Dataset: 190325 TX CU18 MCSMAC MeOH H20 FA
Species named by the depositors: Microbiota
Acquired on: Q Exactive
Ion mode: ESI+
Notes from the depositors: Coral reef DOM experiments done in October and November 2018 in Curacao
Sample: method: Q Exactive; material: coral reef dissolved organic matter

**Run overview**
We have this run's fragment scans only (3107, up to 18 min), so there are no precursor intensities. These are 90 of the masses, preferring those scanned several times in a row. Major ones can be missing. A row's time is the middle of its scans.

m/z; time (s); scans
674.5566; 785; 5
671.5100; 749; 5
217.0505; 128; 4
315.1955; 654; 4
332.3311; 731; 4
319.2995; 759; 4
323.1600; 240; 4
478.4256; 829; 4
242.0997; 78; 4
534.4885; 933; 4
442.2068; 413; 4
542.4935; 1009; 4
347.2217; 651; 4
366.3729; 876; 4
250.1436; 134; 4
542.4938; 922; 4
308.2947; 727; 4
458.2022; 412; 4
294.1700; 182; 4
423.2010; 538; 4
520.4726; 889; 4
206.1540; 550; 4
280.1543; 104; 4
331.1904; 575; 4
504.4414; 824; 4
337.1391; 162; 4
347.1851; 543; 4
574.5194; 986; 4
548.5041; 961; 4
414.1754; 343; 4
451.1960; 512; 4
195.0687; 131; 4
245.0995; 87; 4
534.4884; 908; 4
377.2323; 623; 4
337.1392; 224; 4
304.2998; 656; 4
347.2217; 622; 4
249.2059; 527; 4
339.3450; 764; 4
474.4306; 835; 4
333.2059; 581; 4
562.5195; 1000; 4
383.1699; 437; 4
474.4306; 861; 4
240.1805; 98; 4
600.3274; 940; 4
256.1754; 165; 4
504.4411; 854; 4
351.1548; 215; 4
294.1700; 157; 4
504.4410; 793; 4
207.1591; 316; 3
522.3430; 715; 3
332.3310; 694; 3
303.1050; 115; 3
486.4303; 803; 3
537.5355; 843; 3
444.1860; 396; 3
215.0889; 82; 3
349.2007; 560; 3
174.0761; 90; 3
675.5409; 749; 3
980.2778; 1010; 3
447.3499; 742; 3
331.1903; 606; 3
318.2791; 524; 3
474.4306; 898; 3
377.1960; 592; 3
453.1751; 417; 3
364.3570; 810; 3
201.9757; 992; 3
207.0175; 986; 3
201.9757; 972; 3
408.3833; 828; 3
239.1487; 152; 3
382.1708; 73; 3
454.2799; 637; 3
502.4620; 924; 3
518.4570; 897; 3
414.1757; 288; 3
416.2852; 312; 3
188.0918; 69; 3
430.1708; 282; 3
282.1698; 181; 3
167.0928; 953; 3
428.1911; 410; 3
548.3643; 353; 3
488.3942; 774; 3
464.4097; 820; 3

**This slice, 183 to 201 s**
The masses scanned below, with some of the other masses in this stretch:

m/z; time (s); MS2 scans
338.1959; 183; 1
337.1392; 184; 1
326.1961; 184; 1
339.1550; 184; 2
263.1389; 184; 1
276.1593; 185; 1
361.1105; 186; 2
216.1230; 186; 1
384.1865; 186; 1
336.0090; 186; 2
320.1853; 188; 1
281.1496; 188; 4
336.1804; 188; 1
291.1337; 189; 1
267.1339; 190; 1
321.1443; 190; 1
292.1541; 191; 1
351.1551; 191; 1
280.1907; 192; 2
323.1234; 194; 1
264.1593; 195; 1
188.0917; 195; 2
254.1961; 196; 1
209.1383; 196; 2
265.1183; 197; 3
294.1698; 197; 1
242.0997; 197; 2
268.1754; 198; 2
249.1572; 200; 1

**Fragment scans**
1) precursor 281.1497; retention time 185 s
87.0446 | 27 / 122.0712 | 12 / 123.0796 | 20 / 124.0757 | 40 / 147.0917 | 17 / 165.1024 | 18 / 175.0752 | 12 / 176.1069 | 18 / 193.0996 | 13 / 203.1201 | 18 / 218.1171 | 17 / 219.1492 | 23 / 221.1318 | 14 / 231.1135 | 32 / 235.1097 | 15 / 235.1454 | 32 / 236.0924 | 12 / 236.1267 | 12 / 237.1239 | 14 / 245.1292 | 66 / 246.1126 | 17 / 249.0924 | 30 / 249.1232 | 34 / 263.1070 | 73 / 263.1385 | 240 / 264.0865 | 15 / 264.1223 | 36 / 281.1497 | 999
Precursor loses CH4O to 249.1232, 2 H2O to 245.1292, CH2O2 to 235.1454. Fragment formulas: 249.1232 C13H17N2O3+, 245.1292 C14H17N2O2+, 124.0757 C7H10NO+. The ion is C14H21N2O4+.

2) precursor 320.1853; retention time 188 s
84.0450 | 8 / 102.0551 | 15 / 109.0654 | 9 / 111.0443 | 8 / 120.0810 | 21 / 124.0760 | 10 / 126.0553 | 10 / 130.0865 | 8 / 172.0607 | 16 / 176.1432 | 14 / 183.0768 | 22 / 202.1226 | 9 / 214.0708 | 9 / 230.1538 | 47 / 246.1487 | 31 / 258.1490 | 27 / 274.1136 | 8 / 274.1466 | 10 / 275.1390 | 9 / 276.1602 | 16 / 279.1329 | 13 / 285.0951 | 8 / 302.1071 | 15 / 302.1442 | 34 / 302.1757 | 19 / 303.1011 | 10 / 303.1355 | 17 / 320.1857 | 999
Precursor loses H2O to 302.1757. Peaks explained: 246.1487 C15H20NO2+, 230.1538 C15H20NO+. Ion formula probably C18H26NO4+. (p = 0.64)

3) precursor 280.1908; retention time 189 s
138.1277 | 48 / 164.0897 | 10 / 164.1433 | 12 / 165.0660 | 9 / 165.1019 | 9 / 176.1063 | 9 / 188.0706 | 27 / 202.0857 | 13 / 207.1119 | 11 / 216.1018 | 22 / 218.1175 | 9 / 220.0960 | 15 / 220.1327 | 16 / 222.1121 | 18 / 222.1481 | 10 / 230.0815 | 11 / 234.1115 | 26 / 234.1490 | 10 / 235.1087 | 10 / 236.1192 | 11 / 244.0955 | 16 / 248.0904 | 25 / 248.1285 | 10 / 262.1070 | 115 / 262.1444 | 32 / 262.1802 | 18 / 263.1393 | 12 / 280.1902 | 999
Precursor loses H2O to 262.1802. Ion formula probably C16H26NO3+. This scan alone may not settle the call.

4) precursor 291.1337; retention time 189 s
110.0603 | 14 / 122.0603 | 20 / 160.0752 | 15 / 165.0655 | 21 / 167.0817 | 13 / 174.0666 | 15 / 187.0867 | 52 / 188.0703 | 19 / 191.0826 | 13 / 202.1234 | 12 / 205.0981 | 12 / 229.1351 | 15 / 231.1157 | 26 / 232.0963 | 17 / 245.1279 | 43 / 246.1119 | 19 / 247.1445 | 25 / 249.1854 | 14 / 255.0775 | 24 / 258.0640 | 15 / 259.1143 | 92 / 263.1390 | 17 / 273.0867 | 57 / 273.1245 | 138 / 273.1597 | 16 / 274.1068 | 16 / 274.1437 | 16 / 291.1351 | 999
Precursor loses H2O to 273.1245, CO2 to 247.1445, CH3NO to 246.1119, CH2O2 to 245.1279. The ion is C15H19N2O4+.

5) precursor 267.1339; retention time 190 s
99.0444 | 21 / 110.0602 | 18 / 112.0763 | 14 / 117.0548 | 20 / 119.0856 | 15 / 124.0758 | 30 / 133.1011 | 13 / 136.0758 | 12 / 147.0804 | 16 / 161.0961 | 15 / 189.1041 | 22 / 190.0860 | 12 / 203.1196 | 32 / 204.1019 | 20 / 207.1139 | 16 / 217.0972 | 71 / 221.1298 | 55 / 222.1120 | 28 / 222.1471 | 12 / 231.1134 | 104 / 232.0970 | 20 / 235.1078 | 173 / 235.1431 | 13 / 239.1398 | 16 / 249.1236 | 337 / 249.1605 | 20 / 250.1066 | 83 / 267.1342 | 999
Fragments: 249.1236 C13H17N2O3+, 235.1078 C12H15N2O3+, 231.1134 C13H15N2O2+, 217.0972 C12H13N2O2+. Ion C13H19N2O4+, likely [M+H]+ of C13H18N2O4; structure open. (p = 0.76)

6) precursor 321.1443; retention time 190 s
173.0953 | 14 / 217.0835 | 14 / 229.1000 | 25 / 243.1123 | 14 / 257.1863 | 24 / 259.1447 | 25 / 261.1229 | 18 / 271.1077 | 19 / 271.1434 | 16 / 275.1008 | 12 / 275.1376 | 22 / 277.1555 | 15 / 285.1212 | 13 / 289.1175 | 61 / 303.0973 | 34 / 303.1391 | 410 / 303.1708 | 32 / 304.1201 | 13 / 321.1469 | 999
The ion is C16H21N2O5+. This ion alone may not settle the call.

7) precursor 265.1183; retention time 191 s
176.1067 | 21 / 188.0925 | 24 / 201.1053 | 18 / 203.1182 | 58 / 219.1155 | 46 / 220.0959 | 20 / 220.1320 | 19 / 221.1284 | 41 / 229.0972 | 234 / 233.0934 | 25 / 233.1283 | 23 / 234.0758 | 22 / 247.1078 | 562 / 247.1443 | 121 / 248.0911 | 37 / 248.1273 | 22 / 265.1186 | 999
Precursor loses H2O to 247.1078, 2 H2O to 229.0972. Assigned ions: 247.1078 C13H15N2O3+, 229.0972 C13H13N2O2+, 221.1284 C12H17N2O2+, 203.1182 C12H15N2O+. Ion C13H17N2O4+, likely [M+H]+ of C13H16N2O4; structure open. (p = 0.70)

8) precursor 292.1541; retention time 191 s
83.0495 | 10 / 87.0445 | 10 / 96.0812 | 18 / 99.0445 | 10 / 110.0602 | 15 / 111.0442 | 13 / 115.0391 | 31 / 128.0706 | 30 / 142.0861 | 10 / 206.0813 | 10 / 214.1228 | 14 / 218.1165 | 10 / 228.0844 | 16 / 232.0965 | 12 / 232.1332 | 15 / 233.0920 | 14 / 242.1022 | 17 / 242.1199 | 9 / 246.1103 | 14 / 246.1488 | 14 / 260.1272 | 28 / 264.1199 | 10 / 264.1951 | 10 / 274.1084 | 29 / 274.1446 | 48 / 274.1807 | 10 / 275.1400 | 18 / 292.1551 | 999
Peaks explained: 274.1446 C16H20NO3+, 232.1332 C14H18NO2+, 128.0706 C6H10NO2+, 115.0391 C5H7O3+, 110.0602 C6H8NO+, 96.0812 C6H10N+. The ion is C16H22NO4+. (p = 0.97)

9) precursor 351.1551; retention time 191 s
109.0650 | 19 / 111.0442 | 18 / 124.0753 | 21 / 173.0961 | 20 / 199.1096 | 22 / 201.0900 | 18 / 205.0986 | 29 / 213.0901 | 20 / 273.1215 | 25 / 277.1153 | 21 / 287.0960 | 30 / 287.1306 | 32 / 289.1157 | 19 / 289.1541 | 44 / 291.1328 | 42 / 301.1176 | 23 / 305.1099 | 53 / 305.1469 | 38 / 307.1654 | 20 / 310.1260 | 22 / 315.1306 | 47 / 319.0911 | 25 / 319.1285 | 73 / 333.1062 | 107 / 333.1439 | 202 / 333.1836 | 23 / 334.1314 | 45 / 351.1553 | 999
Precursor loses CH4O to 319.1285, C6H10O4 to 205.0986. Ion formula probably C17H23N2O6+.

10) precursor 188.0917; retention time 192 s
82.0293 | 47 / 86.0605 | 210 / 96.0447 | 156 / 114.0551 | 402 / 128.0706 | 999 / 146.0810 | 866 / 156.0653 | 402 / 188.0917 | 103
Precursor loses CH4O to 156.0653, C2H2O to 146.0810, C2H4O2 to 128.0706. Ion C8H14NO4+, likely [M+H]+ of C8H13NO4; structure open. (p = 0.89).
Chance of each structure for C8H13NO4 [M+H]+:
  methyl (2S,4R)-1-acetyl-4-hydroxypyrrolidine-2-carboxylate, COC(=O)C1CC(O)CN1C(C)=O, p=9%
  methyl (Z)-2-acetamido-4-methoxybut-2-enoate, COCC=C(NC(C)=O)C(=O)OC, p=6%
  something else, p=85%

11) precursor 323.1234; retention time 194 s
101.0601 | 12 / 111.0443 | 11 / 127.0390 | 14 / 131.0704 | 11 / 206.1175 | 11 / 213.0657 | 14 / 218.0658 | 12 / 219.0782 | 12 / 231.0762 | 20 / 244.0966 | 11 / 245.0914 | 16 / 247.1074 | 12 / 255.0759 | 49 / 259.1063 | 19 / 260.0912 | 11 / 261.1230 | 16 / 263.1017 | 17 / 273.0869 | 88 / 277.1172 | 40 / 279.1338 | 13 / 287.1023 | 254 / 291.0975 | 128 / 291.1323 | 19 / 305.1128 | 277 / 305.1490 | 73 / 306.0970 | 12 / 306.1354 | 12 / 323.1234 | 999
Precursor loses H2O to 305.1128, CH4O to 291.0975, 2 H2O to 287.1023. Assigned product ions: 291.0975 C14H15N2O5+, 287.1023 C15H15N2O4+, 273.0869 C14H13N2O4+, 261.1230 C14H17N2O3+, 231.0762 C12H11N2O3+, 213.0657 C12H9N2O2+. Ion C15H19N2O6+, likely [M+H]+ of C15H18N2O6; structure open. (p = 0.90)

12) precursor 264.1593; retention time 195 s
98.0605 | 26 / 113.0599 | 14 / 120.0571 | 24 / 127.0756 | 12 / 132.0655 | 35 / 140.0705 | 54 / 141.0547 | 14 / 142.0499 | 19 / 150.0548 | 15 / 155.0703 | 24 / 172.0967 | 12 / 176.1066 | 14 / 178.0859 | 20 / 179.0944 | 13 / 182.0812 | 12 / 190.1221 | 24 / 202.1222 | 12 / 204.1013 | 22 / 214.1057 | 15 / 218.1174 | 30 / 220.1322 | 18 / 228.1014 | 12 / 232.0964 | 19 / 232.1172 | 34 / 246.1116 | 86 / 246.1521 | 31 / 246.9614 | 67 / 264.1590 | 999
Precursor loses C2H6O to 218.1174. Peaks explained: 140.0705 C7H10NO2+, 132.0655 C5H10NO3+. The ion is C15H22NO3+. (p = 0.91)

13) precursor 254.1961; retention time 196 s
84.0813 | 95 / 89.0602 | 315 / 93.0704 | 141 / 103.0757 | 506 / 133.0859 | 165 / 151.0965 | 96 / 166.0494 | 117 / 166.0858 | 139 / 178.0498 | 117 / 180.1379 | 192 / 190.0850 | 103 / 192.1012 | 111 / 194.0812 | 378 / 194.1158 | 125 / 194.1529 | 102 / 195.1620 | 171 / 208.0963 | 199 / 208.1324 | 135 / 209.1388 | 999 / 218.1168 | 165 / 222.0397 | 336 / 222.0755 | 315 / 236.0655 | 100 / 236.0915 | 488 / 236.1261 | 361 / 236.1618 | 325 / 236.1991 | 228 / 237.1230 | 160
Precursor loses C2H7N to 209.1388. Ion C11H28NO5+, likely [M+NH4]+ of C11H24O5; structure open.

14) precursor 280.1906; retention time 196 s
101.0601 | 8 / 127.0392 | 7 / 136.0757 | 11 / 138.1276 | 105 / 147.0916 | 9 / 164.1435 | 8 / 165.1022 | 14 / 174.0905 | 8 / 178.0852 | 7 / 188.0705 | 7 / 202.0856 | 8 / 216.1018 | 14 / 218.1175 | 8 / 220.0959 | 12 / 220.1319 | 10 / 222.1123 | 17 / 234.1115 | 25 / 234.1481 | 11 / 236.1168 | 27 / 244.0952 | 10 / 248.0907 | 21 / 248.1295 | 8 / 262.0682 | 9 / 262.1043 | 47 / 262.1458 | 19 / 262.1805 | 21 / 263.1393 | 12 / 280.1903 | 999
Precursor loses H2O to 262.1805. Peaks explained: 262.1805 C16H24NO2+, 222.1123 C12H16NO3+, 138.1276 C9H16N+. Ion formula probably C16H26NO3+.

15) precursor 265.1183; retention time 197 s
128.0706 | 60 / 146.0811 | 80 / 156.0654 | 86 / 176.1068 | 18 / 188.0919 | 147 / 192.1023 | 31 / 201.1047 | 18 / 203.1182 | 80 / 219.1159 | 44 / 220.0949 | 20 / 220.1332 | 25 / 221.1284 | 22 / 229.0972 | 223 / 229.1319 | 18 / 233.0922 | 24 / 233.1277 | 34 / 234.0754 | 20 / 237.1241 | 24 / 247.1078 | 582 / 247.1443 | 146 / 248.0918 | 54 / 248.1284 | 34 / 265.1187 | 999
The ion is C13H17N2O4+. (p = 0.99)

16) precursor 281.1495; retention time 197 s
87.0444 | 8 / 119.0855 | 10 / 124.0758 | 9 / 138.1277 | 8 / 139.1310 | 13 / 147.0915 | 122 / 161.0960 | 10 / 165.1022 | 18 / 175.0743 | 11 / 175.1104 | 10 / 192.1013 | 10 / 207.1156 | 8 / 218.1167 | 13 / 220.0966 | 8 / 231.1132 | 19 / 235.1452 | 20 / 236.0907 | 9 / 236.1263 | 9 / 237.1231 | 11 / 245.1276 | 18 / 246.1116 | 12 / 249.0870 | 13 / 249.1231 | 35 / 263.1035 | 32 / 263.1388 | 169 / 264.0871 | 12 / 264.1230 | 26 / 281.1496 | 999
The ion is C14H21N2O4+. (p = 0.94)

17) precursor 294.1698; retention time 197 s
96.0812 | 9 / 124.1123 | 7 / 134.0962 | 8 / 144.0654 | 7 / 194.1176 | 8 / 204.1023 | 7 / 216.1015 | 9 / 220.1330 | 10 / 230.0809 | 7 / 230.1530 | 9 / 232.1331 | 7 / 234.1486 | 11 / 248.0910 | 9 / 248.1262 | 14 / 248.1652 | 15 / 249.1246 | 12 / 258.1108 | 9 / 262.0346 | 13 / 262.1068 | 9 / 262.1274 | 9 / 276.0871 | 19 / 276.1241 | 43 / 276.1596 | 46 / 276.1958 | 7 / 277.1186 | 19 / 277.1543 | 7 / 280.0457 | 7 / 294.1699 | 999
Precursor loses H2O to 276.1596, CH2O2 to 248.1652, C2H4O2 to 234.1486. Fragment formulas: 276.1596 C16H22NO3+, 248.1652 C15H22NO2+, 234.1486 C14H20NO2+. Ion formula probably C16H24NO4+.

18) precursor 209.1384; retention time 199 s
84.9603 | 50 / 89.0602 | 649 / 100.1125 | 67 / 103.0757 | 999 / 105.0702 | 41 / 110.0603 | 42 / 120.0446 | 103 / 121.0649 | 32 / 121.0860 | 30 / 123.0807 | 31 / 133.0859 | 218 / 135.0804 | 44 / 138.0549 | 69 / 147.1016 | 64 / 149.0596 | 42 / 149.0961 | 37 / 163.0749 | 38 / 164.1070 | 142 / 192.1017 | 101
Fragments: 147.1016 C7H15O3+, 133.0859 C6H13O3+, 103.0757 C5H11O2+, 89.0602 C4H9O2+. Likely COCCOCCOCCOCCO (C9H20O5, [M+H]+). (p = 0.79). Class: Organooxygen compounds.
Chance of each structure for C9H20O5 [M+H]+:
  COCCOCCOCCOCCO, p=79%
  something else, p=21%

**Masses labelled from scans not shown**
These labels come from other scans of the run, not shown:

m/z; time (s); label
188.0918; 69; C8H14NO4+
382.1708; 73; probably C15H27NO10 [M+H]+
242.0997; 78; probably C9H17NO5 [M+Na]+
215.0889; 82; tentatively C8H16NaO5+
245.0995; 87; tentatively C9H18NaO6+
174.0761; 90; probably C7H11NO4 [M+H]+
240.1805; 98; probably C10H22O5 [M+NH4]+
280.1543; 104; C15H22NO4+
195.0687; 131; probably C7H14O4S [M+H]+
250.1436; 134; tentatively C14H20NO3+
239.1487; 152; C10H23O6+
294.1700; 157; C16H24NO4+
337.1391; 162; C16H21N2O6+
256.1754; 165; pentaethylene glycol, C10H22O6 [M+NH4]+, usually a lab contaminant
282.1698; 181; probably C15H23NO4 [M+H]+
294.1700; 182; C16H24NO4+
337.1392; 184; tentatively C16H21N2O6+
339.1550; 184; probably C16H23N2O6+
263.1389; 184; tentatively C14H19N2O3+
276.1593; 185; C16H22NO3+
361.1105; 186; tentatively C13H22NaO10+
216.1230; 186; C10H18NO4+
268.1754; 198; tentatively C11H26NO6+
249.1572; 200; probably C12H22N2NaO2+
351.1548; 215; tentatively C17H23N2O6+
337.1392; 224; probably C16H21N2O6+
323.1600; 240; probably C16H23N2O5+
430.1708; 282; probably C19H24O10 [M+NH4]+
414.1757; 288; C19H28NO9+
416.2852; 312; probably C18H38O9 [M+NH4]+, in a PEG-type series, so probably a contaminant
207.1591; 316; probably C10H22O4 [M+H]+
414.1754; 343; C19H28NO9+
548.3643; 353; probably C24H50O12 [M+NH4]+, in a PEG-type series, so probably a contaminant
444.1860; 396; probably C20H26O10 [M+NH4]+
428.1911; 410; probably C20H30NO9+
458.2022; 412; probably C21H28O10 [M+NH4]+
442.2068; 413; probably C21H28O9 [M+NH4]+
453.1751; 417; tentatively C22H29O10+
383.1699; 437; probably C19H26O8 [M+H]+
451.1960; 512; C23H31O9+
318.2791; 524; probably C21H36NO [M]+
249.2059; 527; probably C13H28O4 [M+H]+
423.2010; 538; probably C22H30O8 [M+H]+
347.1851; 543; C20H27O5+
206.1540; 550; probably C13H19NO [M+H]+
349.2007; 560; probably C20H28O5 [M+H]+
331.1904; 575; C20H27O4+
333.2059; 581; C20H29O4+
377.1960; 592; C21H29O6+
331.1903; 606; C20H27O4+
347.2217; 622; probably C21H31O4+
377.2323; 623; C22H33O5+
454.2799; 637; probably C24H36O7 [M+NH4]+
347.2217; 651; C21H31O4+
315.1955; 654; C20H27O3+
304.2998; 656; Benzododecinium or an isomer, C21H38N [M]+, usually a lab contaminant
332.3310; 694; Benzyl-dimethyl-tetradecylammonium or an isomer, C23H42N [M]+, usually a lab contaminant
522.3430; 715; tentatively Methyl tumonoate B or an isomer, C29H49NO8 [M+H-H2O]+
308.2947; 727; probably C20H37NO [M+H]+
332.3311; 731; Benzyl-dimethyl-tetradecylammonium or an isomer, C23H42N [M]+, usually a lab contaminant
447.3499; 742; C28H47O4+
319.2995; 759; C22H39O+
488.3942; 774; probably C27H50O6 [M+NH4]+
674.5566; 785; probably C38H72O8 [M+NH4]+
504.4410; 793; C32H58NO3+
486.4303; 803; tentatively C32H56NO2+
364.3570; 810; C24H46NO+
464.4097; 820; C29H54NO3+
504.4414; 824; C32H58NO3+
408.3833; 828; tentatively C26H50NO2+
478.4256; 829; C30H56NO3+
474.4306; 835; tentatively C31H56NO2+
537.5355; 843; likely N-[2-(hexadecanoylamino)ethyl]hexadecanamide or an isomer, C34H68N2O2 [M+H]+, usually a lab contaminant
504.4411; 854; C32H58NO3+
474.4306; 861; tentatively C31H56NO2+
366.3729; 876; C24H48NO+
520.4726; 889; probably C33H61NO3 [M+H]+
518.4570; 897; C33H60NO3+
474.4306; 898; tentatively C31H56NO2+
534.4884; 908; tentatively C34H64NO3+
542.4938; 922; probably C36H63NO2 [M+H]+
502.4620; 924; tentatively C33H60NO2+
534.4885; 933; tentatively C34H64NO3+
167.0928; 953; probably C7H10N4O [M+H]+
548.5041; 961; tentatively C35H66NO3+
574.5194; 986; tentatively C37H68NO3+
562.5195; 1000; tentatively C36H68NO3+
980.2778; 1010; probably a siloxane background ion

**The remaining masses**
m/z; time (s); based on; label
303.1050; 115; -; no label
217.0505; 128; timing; probably [M+Na]+ of the molecule that gives 195.0687 (C7H14O4S)
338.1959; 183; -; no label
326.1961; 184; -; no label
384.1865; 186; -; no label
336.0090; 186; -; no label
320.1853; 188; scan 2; tentatively C18H26NO4+
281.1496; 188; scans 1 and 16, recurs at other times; probably C14H21N2O4+ (perhaps background, or a peak's tail)
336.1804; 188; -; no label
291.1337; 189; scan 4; probably C15H19N2O4+
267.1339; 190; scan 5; probably C13H18N2O4 [M+H]+
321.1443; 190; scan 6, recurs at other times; probably C16H21N2O5+ (perhaps background, or a peak's tail)
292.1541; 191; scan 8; C16H22NO4+
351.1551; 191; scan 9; tentatively C17H23N2O6+
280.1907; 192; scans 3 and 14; tentatively C16H26NO3+
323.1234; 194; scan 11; probably C15H18N2O6 [M+H]+
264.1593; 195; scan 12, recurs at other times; C15H22NO3+ (perhaps background, or a peak's tail)
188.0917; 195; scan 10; probably C8H13NO4 [M+H]+
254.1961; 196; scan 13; probably C11H24O5 [M+NH4]+
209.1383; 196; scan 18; likely COCCOCCOCCOCCO, C9H20O5 [M+H]+, usually a lab contaminant
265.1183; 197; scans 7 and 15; probably C13H16N2O4 [M+H]+
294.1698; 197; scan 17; tentatively C16H24NO4+
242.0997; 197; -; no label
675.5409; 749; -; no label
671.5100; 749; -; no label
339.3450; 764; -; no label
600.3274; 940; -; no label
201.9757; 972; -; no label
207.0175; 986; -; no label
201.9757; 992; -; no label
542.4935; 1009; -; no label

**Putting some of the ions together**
- At 131 s, 2 masses probably come from one molecule, C7H14O4S: 195.0687 [M+H]+ and 217.0505 [M+Na]+.